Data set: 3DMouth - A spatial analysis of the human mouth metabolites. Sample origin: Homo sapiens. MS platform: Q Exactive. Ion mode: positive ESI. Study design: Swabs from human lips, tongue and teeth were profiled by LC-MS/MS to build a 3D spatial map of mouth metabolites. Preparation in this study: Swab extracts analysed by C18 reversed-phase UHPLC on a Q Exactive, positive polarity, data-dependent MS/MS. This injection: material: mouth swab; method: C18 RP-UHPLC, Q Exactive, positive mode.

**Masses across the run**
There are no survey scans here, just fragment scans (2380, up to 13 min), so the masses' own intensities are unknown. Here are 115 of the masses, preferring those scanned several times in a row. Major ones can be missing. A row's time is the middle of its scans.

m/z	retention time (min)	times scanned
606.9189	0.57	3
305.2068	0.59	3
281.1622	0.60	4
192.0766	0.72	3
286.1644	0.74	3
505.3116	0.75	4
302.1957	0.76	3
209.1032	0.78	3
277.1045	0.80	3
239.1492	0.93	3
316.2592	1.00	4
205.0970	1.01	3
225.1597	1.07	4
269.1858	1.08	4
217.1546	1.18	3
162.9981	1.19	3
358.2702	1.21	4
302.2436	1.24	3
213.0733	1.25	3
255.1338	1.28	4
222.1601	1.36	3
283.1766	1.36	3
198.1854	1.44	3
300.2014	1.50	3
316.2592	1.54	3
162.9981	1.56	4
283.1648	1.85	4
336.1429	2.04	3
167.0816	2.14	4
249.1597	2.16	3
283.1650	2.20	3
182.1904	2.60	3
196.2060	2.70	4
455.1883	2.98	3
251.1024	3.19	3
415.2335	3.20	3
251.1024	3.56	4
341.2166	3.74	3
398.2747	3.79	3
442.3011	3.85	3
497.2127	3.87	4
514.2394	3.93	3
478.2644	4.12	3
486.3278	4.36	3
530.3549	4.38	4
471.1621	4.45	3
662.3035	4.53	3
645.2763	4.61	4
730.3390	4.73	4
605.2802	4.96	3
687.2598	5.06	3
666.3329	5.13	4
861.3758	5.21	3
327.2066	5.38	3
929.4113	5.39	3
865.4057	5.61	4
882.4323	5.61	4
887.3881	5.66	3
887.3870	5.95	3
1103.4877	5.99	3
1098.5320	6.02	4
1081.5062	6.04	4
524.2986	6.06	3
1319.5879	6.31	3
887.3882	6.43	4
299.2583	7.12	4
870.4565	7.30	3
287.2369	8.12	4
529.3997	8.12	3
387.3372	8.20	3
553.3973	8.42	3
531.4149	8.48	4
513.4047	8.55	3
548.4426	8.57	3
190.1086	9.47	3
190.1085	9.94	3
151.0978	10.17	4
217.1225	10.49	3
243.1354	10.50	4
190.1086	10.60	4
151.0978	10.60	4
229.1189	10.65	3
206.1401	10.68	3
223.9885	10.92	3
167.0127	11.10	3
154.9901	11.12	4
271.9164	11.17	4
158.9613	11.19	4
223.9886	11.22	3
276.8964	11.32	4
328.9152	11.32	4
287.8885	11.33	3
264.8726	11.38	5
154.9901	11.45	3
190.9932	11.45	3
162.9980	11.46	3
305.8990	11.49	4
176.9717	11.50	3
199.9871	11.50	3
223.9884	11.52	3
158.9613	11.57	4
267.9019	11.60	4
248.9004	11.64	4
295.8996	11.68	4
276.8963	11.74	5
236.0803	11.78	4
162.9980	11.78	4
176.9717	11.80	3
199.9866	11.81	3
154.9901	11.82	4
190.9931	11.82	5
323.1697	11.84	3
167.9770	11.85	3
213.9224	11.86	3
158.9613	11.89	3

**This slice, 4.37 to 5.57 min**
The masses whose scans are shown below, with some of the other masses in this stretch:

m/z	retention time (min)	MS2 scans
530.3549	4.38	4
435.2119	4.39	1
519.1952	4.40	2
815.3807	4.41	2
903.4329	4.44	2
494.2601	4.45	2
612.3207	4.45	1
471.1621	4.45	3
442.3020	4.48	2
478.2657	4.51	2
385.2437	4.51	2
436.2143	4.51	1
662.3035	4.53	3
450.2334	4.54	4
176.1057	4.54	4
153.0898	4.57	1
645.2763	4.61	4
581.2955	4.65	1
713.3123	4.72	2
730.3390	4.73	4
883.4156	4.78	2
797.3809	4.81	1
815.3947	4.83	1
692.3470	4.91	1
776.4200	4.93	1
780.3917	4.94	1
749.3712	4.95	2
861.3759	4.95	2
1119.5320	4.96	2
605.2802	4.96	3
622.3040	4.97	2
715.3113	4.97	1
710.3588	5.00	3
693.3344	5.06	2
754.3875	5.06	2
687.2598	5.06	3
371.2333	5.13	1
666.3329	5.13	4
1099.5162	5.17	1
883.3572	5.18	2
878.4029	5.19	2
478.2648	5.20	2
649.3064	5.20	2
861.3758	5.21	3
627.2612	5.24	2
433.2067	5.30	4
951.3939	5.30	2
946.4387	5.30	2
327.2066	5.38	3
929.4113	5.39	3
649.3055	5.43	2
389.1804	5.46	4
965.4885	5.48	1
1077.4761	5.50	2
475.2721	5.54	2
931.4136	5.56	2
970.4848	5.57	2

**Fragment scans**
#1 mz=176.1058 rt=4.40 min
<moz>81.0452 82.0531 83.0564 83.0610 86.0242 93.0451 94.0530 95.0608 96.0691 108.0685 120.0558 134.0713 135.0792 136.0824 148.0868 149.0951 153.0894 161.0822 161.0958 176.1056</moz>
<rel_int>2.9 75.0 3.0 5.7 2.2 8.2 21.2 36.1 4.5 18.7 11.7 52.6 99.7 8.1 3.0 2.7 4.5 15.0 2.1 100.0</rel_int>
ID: Unknown.

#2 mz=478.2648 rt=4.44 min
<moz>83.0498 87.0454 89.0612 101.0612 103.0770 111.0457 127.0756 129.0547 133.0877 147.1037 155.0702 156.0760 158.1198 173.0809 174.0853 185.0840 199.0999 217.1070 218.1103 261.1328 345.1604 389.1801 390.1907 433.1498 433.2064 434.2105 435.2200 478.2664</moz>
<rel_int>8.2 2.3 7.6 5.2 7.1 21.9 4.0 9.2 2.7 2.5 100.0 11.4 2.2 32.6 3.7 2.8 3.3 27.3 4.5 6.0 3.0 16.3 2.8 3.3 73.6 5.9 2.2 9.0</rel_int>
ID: Likely formula C22H36O10 ([M+NH4]+, ion C22H40NO10+). A better scan would help confirm this. Confidence 0.78.
Assigned peaks: 478.2664 = C22H40NO10+ (precursor); 433.2064 = C20H33O10+ (loss of C2H7N); 389.1801 = C18H29O9+ (loss of C4H11NO); 261.1328 = C12H21O6+; 217.1070 = C10H17O5+; 173.0809 = C8H13O4+; 129.0547 = C6H9O3+; 101.0612 = C5H9O2+; 89.0612 = C4H9O2+; 83.0498 = C5H7O+

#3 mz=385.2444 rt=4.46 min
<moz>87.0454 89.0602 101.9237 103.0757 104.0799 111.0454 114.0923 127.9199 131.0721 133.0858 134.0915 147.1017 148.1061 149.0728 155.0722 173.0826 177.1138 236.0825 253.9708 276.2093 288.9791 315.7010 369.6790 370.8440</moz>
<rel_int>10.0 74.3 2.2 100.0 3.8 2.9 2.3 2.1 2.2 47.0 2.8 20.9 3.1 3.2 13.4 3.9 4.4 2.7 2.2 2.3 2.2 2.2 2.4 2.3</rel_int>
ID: [M+H]+ of C17H36O9; best candidate, uncertain: COCCOCCOCCOCCOCCOCCOCCOCCO. Confidence 0.52.
Assigned peaks: 177.1138 = C8H17O4+; 147.1017 = C7H15O3+; 133.0858 = C6H13O3+; 103.0757 = C5H11O2+; 89.0602 = C4H9O2+; 87.0454 = C4H7O2+
Ranked candidates for C17H36O9 [M+H]+: 0.52 COCCOCCOCCOCCOCCOCCOCCOCCO; 0.48 not listed

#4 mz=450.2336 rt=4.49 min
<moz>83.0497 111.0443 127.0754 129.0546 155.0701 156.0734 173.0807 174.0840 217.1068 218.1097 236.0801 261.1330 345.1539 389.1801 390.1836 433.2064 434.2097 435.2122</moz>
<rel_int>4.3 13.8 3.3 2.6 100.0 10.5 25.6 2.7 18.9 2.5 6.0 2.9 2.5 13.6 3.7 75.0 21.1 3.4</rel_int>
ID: Likely 1,4,7,14,17,20-hexaoxacyclohexacosane-8,13,21,26-tetrone, O=C1CCCCC(=O)OCCOCCOC(=O)CCCCC(=O)OCCOCCO1 (C20H32O10, [M+NH4]+). Confidence 0.74. Likely class: Carboxylic acids and derivatives.
Assigned peaks: 433.2064 = C20H33O10+ (loss of NH3); 389.1801 = C18H29O9+ (loss of C2H7NO); 217.1068 = C10H17O5+; 173.0807 = C8H13O4+; 111.0443 = C6H7O2+; 83.0497 = C5H7O+
Ranked candidates for C20H32O10 [M+NH4]+: 0.74 1,4,7,14,17,20-hexaoxacyclohexacosane-8,13,21,26-tetrone, O=C1CCCCC(=O)OCCOCCOC(=O)CCCCC(=O)OCCOCCO1; 0.26 not listed

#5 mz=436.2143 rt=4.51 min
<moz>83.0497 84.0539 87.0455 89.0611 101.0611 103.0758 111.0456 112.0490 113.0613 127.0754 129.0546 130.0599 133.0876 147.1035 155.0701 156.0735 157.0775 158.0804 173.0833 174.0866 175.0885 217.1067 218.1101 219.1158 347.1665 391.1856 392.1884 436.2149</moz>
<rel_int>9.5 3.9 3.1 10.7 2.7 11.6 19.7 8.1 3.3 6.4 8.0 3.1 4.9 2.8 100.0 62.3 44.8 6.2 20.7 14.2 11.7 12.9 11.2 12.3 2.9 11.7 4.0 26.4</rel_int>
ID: Probably not a sample metabolite as such: magnesium adduct ion, MgC16H34N3O9+. Confidence 0.76.

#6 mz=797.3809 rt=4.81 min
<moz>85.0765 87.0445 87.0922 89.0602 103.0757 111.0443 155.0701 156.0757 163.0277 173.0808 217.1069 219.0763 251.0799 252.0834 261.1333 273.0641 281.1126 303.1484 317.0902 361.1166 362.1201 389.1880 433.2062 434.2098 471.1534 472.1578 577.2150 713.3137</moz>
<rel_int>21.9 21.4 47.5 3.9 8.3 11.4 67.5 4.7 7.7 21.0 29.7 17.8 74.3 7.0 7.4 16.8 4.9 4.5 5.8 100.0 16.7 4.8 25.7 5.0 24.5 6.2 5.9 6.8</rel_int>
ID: Small ions: 87.0922 C4H11N2+, 87.0445 C4H7O2+, 85.0765 C4H9N2+.

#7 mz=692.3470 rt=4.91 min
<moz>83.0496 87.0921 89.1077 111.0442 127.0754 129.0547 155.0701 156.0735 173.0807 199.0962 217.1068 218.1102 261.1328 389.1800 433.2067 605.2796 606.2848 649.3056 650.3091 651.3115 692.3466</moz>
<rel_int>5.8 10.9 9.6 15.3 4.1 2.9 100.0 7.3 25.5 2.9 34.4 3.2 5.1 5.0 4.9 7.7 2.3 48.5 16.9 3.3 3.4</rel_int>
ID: Composition C32H54NO15+; not identified further. This ion alone may not settle the call. Confidence 0.91.
Assigned peaks: 692.3466 = C32H54NO15+ (precursor); 649.3056 = C30H49O15+ (loss of C2H5N); 605.2796 = C28H45O14+ (loss of C4H9NO); 433.2067 = C20H33O10+; 389.1800 = C18H29O9+; 261.1328 = C12H21O6+; 217.1068 = C10H17O5+; 173.0807 = C8H13O4+; 127.0754 = C7H11O2+; 111.0442 = C6H7O2+; 83.0496 = C5H7O+

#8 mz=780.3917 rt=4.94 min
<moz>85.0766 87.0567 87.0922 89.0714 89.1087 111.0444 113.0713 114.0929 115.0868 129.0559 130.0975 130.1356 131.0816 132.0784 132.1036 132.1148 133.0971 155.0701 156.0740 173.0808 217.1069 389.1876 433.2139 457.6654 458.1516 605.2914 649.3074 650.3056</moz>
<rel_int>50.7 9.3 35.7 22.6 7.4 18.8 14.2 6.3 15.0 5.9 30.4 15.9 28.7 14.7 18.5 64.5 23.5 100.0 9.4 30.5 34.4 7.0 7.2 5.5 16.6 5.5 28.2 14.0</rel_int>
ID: Small ions: 133.0971 C5H13N2O2+, 115.0868 C5H11N2O+, 114.0929 C6H12NO+, 113.0713 C5H9N2O+, 89.1087 C4H13N2+, 89.0714 C3H9N2O+, 87.0922 C4H11N2+, 87.0567 C3H7N2O+, 85.0766 C4H9N2+.

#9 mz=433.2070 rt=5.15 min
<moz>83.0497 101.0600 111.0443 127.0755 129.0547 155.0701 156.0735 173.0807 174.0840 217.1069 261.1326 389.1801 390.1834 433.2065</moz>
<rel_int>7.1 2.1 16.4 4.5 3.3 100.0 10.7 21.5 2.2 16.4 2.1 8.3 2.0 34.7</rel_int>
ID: [M+H]+ of C20H32O10; best candidate, uncertain: 1,4,7,14,17,20-hexaoxacyclohexacosane-8,13,21,26-tetrone, O=C1CCCCC(=O)OCCOCCOC(=O)CCCCC(=O)OCCOCCO1. Confidence 0.67. Likely class: Carboxylic acids and derivatives.
Assigned peaks: 433.2065 = C20H33O10+ (precursor); 389.1801 = C18H29O9+ (loss of C2H4O); 217.1069 = C10H17O5+; 173.0807 = C8H13O4+; 127.0755 = C7H11O2+; 111.0443 = C6H7O2+; 83.0497 = C5H7O+
Ranked candidates for C20H32O10 [M+H]+: 0.67 1,4,7,14,17,20-hexaoxacyclohexacosane-8,13,21,26-tetrone, O=C1CCCCC(=O)OCCOCCOC(=O)CCCCC(=O)OCCOCCO1; 0.33 not listed

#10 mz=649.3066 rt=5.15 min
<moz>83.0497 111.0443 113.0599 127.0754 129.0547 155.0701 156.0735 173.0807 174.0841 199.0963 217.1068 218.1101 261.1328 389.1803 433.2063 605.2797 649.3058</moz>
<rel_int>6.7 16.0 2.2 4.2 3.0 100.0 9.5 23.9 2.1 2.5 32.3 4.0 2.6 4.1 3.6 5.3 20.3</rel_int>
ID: Best ion formula, uncertain: C30H49O15+. Confidence 0.66.
Assigned peaks: 649.3058 = C30H49O15+ (precursor); 605.2797 = C28H45O14+ (loss of C2H4O); 389.1803 = C18H29O9+; 217.1068 = C10H17O5+; 173.0807 = C8H13O4+; 127.0754 = C7H11O2+; 111.0443 = C6H7O2+; 83.0497 = C5H7O+
Ranked candidates for C30H48O15 [M+H]+: 0.22 O=C1CCCCC(=O)OCCOCCOC(=O)CCCCC(=O)OCCOCCOC(=O)CCCCC(=O)OCCOCCO1 (in silico); 0.78 not listed

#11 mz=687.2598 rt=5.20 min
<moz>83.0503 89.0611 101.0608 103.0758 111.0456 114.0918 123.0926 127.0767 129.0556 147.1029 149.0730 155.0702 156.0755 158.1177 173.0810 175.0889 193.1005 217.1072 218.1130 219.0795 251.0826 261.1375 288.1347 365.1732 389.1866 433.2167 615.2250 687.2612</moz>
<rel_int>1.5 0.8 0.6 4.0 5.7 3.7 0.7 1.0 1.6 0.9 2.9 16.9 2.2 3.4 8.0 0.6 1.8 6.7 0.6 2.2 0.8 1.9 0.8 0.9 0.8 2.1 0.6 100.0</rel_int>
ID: Likely formula C30H48O15 ([M+K]+, ion C30H48KO15+). This ion alone may not settle the call. Confidence 0.75.
Assigned peaks: 687.2612 = C30H48KO15+ (precursor); 251.0826 = C15H16KO+; 217.1072 = C10H17O5+; 173.0810 = C8H13O4+; 149.0730 = C8H14K+; 147.1029 = C7H15O3+; 129.0556 = C6H9O3+; 127.0767 = C7H11O2+; 103.0758 = C5H11O2+; 89.0611 = C4H9O2+; 83.0503 = C5H7O+

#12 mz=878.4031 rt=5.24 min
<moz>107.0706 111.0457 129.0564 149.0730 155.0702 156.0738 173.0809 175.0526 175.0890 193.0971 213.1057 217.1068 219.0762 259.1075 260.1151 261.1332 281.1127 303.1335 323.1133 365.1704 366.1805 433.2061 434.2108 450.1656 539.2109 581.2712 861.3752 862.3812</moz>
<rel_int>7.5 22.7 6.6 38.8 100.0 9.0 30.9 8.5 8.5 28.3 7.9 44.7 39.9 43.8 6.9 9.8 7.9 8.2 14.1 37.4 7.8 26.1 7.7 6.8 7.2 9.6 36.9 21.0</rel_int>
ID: Best ion formula, uncertain: C41H60N5O16+. Confidence 0.58.
Assigned peaks: 862.3812 = C41H58N4O16+•; 861.3752 = C41H57N4O16+ (loss of NH3); 303.1335 = C16H19N2O4+; 261.1332 = C12H21O6+; 259.1075 = C14H15N2O3+; 219.0762 = C11H11N2O3+; 217.1068 = C10H17O5+; 193.0971 = C10H13N2O2+; 173.0809 = C8H13O4+; 107.0706 = C4H11O3+

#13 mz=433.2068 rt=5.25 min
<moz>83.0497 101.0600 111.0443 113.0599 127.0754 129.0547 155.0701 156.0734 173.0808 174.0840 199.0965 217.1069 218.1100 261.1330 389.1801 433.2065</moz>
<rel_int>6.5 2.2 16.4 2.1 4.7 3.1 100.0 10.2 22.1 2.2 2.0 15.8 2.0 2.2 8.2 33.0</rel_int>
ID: [M+H]+ of C20H32O10; best candidate, uncertain: 1,4,7,14,17,20-hexaoxacyclohexacosane-8,13,21,26-tetrone, O=C1CCCCC(=O)OCCOCCOC(=O)CCCCC(=O)OCCOCCO1. Confidence 0.67.
Assigned peaks: 433.2065 = C20H33O10+ (precursor); 389.1801 = C18H29O9+ (loss of C2H4O); 217.1069 = C10H17O5+; 173.0808 = C8H13O4+; 127.0754 = C7H11O2+; 111.0443 = C6H7O2+; 83.0497 = C5H7O+
Ranked candidates for C20H32O10 [M+H]+: 0.67 1,4,7,14,17,20-hexaoxacyclohexacosane-8,13,21,26-tetrone, O=C1CCCCC(=O)OCCOCCOC(=O)CCCCC(=O)OCCOCCO1; 0.33 not listed

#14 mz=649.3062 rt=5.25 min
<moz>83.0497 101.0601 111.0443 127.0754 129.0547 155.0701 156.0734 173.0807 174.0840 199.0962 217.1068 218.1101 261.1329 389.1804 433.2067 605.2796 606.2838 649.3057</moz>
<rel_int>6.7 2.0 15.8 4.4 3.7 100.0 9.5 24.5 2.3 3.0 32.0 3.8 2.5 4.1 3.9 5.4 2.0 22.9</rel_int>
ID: Best ion formula, uncertain: C30H49O15+. Confidence 0.66.
Assigned peaks: 649.3057 = C30H49O15+ (precursor); 605.2796 = C28H45O14+ (loss of C2H4O); 389.1804 = C18H29O9+; 217.1068 = C10H17O5+; 173.0807 = C8H13O4+; 127.0754 = C7H11O2+; 111.0443 = C6H7O2+; 83.0497 = C5H7O+
Ranked candidates for C30H48O15 [M+H]+: 0.22 O=C1CCCCC(=O)OCCOCCOC(=O)CCCCC(=O)OCCOCCOC(=O)CCCCC(=O)OCCOCCO1 (in silico); 0.78 not listed

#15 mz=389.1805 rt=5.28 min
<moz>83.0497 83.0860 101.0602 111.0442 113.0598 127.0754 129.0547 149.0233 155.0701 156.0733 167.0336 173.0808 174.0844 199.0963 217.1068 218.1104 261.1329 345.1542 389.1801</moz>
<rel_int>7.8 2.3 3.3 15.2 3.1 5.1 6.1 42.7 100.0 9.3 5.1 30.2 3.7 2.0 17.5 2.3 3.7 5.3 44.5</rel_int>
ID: [M+H]+ of C18H28O9; best candidate, uncertain: 1,4,7,14,17-pentaoxacyclotricosane-8,13,18,23-tetrone, O=C1CCCCC(=O)OCCOC(=O)CCCCC(=O)OCCOCCO1. Confidence 0.65.
Assigned peaks: 389.1801 = C18H29O9+ (precursor); 345.1542 = C16H25O8+ (loss of C2H4O); 217.1068 = C10H17O5+ (loss of C8H12O4); 173.0808 = C8H13O4+; 167.0336 = C8H7O4+; 149.0233 = C8H5O3+; 129.0547 = C6H9O3+; 127.0754 = C7H11O2+; 111.0442 = C6H7O2+; 83.0497 = C5H7O+
Ranked candidates for C18H28O9 [M+H]+: 0.65 1,4,7,14,17-pentaoxacyclotricosane-8,13,18,23-tetrone, O=C1CCCCC(=O)OCCOC(=O)CCCCC(=O)OCCOCCO1; 0.35 not listed

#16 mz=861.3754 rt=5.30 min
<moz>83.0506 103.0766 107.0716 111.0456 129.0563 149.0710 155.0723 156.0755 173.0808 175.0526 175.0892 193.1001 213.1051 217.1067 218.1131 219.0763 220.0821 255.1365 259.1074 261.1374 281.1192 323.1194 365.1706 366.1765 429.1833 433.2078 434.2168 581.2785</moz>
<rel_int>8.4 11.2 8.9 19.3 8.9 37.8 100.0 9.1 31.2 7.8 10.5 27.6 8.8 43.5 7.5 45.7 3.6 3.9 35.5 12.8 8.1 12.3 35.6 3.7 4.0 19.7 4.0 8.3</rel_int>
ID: Small ions: 111.0456 C6H7O2+, 103.0766 C5H11O2+, 83.0506 C5H7O+.

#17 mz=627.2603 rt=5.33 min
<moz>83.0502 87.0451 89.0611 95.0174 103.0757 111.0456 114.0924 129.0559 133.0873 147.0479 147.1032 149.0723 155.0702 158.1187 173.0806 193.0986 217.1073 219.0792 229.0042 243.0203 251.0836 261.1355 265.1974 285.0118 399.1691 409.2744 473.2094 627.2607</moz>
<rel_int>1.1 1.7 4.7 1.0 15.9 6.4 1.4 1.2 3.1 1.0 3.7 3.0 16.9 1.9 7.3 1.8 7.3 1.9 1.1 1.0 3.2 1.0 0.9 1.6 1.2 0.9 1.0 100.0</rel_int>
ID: Best ion formula, uncertain: C28H44NaO14+. This ion alone may not settle the call. Confidence 0.71.
Assigned peaks: 627.2607 = C28H44NaO14+ (precursor); 399.1691 = C19H27O9+; 285.0118 = C7H9O12+; 265.1974 = C20H25+; 261.1355 = C12H21O6+; 217.1073 = C10H17O5+; 173.0806 = C8H13O4+; 147.1032 = C7H15O3+; 133.0873 = C6H13O3+; 129.0559 = C6H9O3+; 111.0456 = C6H7O2+; 103.0757 = C5H11O2+; 89.0611 = C4H9O2+; 87.0451 = C4H7O2+; 83.0502 = C5H7O+

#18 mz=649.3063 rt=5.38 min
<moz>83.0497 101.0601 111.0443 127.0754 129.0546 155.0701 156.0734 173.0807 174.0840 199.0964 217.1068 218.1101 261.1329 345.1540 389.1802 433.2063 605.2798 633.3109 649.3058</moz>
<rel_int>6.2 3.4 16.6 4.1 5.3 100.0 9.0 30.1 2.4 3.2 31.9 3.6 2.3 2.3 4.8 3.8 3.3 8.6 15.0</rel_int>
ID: Best ion formula, uncertain: C30H49O15+. Confidence 0.66.
Assigned peaks: 649.3058 = C30H49O15+ (precursor); 389.1802 = C18H29O9+; 217.1068 = C10H17O5+; 173.0807 = C8H13O4+; 129.0546 = C6H9O3+; 127.0754 = C7H11O2+; 111.0443 = C6H7O2+; 83.0497 = C5H7O+
Ranked candidates for C30H48O15 [M+H]+: 0.22 O=C1CCCCC(=O)OCCOCCOC(=O)CCCCC(=O)OCCOCCOC(=O)CCCCC(=O)OCCOCCO1 (in silico); 0.78 not listed

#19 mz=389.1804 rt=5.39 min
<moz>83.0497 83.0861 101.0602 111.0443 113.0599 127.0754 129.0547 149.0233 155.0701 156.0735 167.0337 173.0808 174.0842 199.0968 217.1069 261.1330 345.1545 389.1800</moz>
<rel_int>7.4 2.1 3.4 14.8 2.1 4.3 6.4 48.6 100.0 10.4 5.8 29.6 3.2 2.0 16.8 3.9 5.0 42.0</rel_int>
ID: [M+H]+ of C18H28O9; best candidate, uncertain: 1,4,7,14,17-pentaoxacyclotricosane-8,13,18,23-tetrone, O=C1CCCCC(=O)OCCOC(=O)CCCCC(=O)OCCOCCO1. Confidence 0.65.
Assigned peaks: 389.1800 = C18H29O9+ (precursor); 345.1545 = C16H25O8+ (loss of C2H4O); 217.1069 = C10H17O5+ (loss of C8H12O4); 173.0808 = C8H13O4+; 167.0337 = C8H7O4+; 149.0233 = C8H5O3+; 129.0547 = C6H9O3+; 127.0754 = C7H11O2+; 111.0443 = C6H7O2+; 83.0497 = C5H7O+
Ranked candidates for C18H28O9 [M+H]+: 0.65 1,4,7,14,17-pentaoxacyclotricosane-8,13,18,23-tetrone, O=C1CCCCC(=O)OCCOC(=O)CCCCC(=O)OCCOCCO1; 0.35 not listed

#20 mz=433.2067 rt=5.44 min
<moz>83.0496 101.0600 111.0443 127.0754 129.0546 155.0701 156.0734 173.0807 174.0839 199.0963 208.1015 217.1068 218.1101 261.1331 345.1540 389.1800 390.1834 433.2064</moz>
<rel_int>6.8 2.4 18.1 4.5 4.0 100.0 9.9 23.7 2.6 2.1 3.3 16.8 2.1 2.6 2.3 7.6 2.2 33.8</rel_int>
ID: [M+H]+ of C20H32O10; best candidate, uncertain: 1,4,7,14,17,20-hexaoxacyclohexacosane-8,13,21,26-tetrone, O=C1CCCCC(=O)OCCOCCOC(=O)CCCCC(=O)OCCOCCO1. Confidence 0.67.
Assigned peaks: 433.2064 = C20H33O10+ (precursor); 389.1800 = C18H29O9+ (loss of C2H4O); 217.1068 = C10H17O5+; 173.0807 = C8H13O4+; 127.0754 = C7H11O2+; 111.0443 = C6H7O2+; 83.0496 = C5H7O+
Ranked candidates for C20H32O10 [M+H]+: 0.67 1,4,7,14,17,20-hexaoxacyclohexacosane-8,13,21,26-tetrone, O=C1CCCCC(=O)OCCOCCOC(=O)CCCCC(=O)OCCOCCO1; 0.33 not listed

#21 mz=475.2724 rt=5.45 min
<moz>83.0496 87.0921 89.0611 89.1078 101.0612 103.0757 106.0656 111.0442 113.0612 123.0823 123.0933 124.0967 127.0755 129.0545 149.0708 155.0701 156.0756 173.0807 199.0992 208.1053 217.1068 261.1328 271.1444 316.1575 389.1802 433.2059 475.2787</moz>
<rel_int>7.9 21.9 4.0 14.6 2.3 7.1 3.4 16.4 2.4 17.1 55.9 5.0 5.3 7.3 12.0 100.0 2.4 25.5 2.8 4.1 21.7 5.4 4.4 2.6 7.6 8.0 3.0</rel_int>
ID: Small ions: 123.0933 C7H11N2+, 89.1078 C4H13N2+, 87.0921 C4H11N2+.

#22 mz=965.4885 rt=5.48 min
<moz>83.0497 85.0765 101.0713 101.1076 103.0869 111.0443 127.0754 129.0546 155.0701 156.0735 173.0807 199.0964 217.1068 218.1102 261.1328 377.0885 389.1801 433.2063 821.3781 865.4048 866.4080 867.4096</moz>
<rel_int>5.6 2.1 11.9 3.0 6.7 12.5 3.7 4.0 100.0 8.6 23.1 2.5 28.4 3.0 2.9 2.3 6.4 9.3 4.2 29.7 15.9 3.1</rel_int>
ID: Small ions: 103.0869 C4H11N2O+, 101.0713 C4H9N2O+.

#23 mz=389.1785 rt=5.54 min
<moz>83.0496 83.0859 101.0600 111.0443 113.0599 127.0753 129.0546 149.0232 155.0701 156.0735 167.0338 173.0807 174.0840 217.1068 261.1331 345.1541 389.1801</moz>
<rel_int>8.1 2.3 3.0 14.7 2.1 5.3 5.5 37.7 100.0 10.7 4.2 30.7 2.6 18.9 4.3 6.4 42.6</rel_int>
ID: [M+H]+ of C18H28O9; best candidate, uncertain: 1,4,7,14,17-pentaoxacyclotricosane-8,13,18,23-tetrone, O=C1CCCCC(=O)OCCOC(=O)CCCCC(=O)OCCOCCO1. Confidence 0.65.
Assigned peaks: 389.1801 = C18H29O9+ (precursor); 345.1541 = C16H25O8+ (loss of C2H4O); 261.1331 = C12H21O6+ (loss of C6H8O3); 217.1068 = C10H17O5+ (loss of C8H12O4); 173.0807 = C8H13O4+; 167.0338 = C8H7O4+; 149.0232 = C8H5O3+; 129.0546 = C6H9O3+; 127.0753 = C7H11O2+; 111.0443 = C6H7O2+; 83.0496 = C5H7O+
Ranked candidates for C18H28O9 [M+H]+: 0.65 1,4,7,14,17-pentaoxacyclotricosane-8,13,18,23-tetrone, O=C1CCCCC(=O)OCCOC(=O)CCCCC(=O)OCCOCCO1; 0.35 not listed

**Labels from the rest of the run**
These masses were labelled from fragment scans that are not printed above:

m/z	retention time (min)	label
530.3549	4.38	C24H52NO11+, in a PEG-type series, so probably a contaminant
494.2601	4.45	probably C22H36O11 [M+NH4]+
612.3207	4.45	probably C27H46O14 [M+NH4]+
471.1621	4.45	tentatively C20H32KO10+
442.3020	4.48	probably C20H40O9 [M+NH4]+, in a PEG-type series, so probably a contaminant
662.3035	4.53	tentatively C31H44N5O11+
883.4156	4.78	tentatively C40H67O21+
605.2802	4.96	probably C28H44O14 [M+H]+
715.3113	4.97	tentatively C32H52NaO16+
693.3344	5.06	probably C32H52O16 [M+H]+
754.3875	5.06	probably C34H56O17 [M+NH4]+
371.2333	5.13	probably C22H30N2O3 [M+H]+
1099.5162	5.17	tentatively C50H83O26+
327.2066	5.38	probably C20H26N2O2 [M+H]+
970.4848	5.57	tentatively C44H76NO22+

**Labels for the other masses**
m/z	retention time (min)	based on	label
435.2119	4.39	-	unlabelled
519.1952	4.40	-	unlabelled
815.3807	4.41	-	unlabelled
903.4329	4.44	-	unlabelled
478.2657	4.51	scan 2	probably C22H36O10 [M+NH4]+
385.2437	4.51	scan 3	tentatively COCCOCCOCCOCCOCCOCCOCCOCCO, C17H36O9 [M+H]+, usually a lab contaminant
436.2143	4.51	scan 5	probably a magnesium adduct ion
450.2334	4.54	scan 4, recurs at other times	likely 1,4,7,14,17,20-hexaoxacyclohexacosane-8,13,21,26-tetrone, C20H32O10 [M+NH4]+, usually a lab contaminant (perhaps background, or a peak's tail)
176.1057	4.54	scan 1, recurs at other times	unlabelled (perhaps background, or a peak's tail)
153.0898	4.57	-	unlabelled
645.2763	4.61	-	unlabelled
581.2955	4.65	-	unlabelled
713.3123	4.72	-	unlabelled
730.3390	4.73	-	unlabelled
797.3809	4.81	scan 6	unlabelled
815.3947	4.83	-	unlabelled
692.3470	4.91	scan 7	probably C32H54NO15+
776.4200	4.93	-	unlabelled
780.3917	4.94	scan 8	unlabelled
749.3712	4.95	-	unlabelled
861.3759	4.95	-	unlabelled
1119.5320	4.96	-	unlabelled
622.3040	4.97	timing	probably [M+NH4]+ of the molecule that gives 605.2802 (C28H44O14)
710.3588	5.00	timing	probably [M+NH4]+ of the molecule that gives 693.3344 (C32H52O16)
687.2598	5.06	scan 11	probably C30H48O15 [M+K]+
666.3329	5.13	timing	probably [M+NH4]+ of the molecule that gives 687.2598 (C30H48O15)
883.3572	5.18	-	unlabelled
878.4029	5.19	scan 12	tentatively C41H60N5O16+
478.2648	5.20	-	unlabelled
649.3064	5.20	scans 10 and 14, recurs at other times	tentatively C30H49O15+ (perhaps background, or a peak's tail)
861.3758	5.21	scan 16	unlabelled
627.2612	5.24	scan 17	tentatively C28H44NaO14+
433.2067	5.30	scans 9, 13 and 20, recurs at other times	tentatively 1,4,7,14,17,20-hexaoxacyclohexacosane-8,13,21,26-tetrone, C20H32O10 [M+H]+, usually a lab contaminant (perhaps background, or a peak's tail)
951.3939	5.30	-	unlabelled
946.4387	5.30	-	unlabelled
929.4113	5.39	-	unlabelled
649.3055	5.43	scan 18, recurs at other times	tentatively C30H49O15+ (perhaps background, or a peak's tail)
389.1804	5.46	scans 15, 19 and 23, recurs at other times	tentatively 1,4,7,14,17-pentaoxacyclotricosane-8,13,18,23-tetrone, C18H28O9 [M+H]+, usually a lab contaminant (perhaps background, or a peak's tail)
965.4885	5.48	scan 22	unlabelled
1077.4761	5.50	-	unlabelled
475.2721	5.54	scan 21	unlabelled
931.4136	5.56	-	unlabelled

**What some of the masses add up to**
- At 4.96 min, 2 masses probably come from one molecule, C28H44O14: 605.2802 [M+H]+ and 622.3040 [M+NH4]+.
- At 5.06 min, 2 masses probably come from one molecule, C32H52O16: 693.3344 [M+H]+ and 710.3588 [M+NH4]+.
- At 5.06 min, 2 masses probably come from one molecule, C30H48O15: 687.2598 [M+K]+ and 666.3329 [M+NH4]+.